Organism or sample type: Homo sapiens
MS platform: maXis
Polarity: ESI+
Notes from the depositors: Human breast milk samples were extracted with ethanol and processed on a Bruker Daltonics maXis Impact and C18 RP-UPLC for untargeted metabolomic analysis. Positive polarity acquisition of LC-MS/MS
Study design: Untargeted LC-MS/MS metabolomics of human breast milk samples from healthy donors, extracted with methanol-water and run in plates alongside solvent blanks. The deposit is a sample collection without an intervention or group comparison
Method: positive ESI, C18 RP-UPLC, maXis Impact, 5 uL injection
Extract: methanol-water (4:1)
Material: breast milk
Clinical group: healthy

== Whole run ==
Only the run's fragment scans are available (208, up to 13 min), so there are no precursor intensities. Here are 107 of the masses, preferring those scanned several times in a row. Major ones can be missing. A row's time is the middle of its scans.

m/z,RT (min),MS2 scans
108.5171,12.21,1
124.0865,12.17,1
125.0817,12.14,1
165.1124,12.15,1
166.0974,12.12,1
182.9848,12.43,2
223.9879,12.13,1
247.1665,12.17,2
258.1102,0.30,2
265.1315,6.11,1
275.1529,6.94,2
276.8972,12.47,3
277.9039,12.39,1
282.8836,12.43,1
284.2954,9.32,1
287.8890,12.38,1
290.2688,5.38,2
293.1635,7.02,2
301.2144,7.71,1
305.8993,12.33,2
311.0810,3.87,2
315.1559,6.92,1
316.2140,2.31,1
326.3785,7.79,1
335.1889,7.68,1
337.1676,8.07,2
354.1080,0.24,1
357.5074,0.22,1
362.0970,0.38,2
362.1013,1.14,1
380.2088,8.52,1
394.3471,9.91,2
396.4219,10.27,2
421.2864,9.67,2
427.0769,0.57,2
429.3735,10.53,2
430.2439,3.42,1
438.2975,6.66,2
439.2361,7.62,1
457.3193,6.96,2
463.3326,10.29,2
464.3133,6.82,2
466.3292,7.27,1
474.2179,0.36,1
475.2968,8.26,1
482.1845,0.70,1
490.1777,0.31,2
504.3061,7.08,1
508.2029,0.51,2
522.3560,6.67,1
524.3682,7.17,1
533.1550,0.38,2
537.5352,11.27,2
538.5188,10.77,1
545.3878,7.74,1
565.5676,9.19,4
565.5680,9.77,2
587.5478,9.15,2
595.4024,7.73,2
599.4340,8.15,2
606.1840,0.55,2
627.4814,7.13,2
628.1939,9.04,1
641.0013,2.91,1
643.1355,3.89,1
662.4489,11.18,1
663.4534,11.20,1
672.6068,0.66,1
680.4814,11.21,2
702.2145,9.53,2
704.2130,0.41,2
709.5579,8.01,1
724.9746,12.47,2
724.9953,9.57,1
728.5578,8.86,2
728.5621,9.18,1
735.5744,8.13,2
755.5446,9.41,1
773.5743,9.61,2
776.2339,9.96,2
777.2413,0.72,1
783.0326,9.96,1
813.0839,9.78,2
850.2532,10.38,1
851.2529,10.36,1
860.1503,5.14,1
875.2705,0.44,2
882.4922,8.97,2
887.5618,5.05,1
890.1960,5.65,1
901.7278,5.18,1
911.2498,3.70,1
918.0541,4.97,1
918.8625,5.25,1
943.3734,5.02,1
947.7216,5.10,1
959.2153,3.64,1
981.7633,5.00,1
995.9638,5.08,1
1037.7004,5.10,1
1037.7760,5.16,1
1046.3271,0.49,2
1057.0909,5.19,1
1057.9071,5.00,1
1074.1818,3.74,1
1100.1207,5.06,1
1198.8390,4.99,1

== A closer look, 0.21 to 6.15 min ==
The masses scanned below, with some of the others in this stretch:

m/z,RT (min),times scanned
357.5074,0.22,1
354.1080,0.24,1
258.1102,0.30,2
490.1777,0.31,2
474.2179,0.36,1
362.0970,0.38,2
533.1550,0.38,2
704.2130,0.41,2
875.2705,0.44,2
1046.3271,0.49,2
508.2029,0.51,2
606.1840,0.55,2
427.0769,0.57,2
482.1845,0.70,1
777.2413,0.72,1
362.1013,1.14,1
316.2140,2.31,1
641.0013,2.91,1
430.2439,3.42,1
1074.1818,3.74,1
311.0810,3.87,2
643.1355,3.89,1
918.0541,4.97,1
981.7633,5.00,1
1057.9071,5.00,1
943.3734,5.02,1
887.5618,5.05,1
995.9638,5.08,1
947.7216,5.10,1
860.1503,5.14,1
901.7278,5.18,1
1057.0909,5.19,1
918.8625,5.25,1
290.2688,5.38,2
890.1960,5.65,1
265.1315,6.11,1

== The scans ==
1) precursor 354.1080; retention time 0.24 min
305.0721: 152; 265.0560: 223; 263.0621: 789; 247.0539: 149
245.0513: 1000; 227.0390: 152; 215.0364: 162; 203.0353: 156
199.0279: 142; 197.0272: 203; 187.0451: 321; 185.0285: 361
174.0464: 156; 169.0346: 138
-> No formula scored well. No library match.

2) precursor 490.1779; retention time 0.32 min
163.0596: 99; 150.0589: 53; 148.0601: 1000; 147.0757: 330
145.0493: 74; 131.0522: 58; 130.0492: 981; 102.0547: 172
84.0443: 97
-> Probably not a sample metabolite as such: magnesium adduct ion, MgC17H30N4O11+. Estimated probability 0.56.

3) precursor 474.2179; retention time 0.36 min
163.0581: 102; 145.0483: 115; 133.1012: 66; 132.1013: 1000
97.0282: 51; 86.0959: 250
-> Tentative composition C18H36NO13+. This ion alone may not settle the call. Estimated probability 0.52.
Assigned peaks: 86.0959 C5H12N+; 97.0282 C5H5O2+; 132.1013 C6H14NO2+; 133.1012 C10H13+

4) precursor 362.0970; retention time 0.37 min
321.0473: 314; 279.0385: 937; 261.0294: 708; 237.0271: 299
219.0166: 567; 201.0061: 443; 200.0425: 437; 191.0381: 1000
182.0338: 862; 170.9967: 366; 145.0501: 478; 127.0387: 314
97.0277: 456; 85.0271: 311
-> Neutral losses: C6H12O6 to 182.0338. No formula scored well. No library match.

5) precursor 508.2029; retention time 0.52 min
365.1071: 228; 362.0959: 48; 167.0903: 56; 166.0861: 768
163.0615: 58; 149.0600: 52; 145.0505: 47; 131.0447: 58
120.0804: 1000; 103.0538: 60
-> Low-mass fragments fit 120.0804 C8H10N+, 103.0538 C8H7+. Often a marker: 120.0804 (phenylalanine immonium); isomers are possible. No formula scored well. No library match.

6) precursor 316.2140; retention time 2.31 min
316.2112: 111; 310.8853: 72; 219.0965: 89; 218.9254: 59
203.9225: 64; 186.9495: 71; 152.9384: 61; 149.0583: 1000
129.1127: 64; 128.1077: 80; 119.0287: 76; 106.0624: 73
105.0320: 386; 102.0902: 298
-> Low-mass fragments fit 129.1127 C5H13N4+, 128.1077 C7H14NO+. No formula scored well. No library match.

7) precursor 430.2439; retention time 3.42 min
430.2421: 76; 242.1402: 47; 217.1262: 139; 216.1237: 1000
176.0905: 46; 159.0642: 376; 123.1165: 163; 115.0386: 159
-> Tentative composition C21H36NO8+. A better scan would help confirm this. Estimated probability 0.80.
Assigned peaks: 115.0386 C5H7O3+; 123.1165 C9H15+; 159.0642 C7H11O4+; 216.1237 C10H18NO4+; 430.2421 precursor

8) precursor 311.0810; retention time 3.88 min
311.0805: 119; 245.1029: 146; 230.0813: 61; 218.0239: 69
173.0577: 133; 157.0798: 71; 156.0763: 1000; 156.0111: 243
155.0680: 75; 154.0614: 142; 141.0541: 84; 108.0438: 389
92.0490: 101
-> [M+H]+ of C12H14N4O4S, probably Sulfadimethoxine, COc1cc(NS(=O)(=O)c2ccc(N)cc2)nc(OC)n1. Estimated probability 0.78. Likely class: Benzene and substituted derivatives.
Possible structures for C12H14N4O4S [M+H]+ (probability): Sulfadimethoxine, COc1cc(NS(=O)(=O)c2ccc(N)cc2)nc(OC)n1, p=0.78; sulphamoprine, COc1cc(OC)nc(NS(=O)(=O)c2ccc(N)cc2)n1, p=0.09; Sulfadoxine, COc1ncnc(NS(=O)(=O)c2ccc(N)cc2)c1OC, p=0.05; not listed, p=0.08
Assigned peaks: 92.0490 C6H6N+ from *c1ccc(N)cc1; 108.0438 C6H6NO+; 141.0541 C7H9O3+; 154.0614 C6H8N3O2+ from *Nc1cc(OC)nc(OC)n1; 156.0111 C6H6NO2S+ from *S(=O)(=O)c1ccc(N)cc1; 156.0763 C6H10N3O2+ from *Nc1cc(OC)nc(OC)n1; 173.0577 C9H7N3O+•; 218.0239 C6H8N3O4S+ from *S(=O)(=O)Nc1cc(OC)nc(OC)n1; 245.1029 C12H13N4O2+; 311.0805 precursor

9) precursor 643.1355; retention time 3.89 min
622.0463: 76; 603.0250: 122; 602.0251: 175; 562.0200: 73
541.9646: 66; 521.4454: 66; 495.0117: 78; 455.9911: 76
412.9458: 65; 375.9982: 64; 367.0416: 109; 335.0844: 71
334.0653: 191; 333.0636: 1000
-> Elutes with scan 8, and the two masses fit one molecule, C12H14N4O4S, as [M+H]+ there and [2M+Na]+ here. That would make the ion C24H28N8NaO8S2+.

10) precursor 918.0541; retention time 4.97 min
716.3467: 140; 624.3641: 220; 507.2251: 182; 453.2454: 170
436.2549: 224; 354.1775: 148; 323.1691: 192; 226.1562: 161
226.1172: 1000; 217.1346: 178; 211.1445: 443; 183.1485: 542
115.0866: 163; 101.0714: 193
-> Low-mass fragments fit 115.0866 C5H11N2O+, 101.0714 C4H9N2O+. No formula scored well. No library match.

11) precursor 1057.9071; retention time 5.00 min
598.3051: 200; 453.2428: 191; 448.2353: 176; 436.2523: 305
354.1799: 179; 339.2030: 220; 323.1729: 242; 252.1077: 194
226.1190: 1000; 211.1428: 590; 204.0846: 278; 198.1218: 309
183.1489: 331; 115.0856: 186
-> No formula scored well. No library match.

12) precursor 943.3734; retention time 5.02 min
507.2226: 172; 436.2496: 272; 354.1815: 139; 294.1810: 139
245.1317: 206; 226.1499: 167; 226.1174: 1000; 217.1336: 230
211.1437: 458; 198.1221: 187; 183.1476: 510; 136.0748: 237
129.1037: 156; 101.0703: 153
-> Low-mass fragments fit 101.0703 C4H9N2O+. No formula scored well. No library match.

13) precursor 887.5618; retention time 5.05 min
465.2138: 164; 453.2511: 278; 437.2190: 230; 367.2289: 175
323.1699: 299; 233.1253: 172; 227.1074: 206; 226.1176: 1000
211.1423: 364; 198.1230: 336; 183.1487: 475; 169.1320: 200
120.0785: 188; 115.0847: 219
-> No formula scored well. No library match.

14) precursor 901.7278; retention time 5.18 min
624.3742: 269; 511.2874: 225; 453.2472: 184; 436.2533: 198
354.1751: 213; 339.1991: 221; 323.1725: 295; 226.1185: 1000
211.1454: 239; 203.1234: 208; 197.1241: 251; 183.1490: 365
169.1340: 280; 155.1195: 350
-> Low-mass fragments fit 169.1340 C9H17N2O+. No formula scored well. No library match.

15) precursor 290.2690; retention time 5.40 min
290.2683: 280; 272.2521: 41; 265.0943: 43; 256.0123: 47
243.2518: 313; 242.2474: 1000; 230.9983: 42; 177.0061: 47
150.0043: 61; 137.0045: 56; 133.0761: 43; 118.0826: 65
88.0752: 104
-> Tentative composition C16H36NO3+. A better scan would help confirm this. Estimated probability 0.88.
Assigned peaks: 88.0752 C4H10NO+; 242.2474 C15H32NO+; 290.2683 precursor

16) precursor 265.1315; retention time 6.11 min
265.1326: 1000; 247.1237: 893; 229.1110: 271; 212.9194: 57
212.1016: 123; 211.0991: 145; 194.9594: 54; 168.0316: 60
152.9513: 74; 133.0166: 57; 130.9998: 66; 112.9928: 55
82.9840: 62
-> Neutral losses: 2 H2O to 229.1110, 3 H2O to 211.0991. No formula scored well. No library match.

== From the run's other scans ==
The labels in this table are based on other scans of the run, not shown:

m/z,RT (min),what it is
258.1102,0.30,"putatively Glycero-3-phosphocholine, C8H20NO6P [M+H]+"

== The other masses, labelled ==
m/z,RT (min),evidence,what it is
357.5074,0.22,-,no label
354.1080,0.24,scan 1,no label
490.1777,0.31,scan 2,probably a magnesium adduct ion
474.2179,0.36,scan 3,tentatively C18H36NO13+
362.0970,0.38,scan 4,no label
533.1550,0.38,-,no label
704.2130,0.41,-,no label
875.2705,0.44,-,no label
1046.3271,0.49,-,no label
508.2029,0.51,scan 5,no label
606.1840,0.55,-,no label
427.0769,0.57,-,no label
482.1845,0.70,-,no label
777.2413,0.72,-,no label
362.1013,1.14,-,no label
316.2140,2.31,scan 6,no label
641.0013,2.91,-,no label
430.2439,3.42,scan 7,tentatively C21H36NO8+
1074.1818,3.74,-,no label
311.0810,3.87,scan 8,"likely Sulfadimethoxine, C12H14N4O4S [M+H]+, often an added standard"
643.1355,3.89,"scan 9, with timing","probably [2M+Na]+ of the molecule that gives 311.0810 (likely Sulfadimethoxine), often an added standard"
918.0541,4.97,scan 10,no label
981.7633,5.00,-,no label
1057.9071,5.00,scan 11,no label
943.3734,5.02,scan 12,no label
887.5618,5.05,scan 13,no label
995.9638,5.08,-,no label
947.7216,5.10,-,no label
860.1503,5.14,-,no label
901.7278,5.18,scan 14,no label
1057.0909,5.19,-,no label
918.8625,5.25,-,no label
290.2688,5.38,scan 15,tentatively C16H36NO3+
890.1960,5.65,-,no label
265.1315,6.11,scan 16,no label

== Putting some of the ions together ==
- At 3.87 min, 2 masses probably come from one molecule, likely Sulfadimethoxine (C12H14N4O4S), often an added standard: 311.0810 [M+H]+ and 643.1355 [2M+Na]+.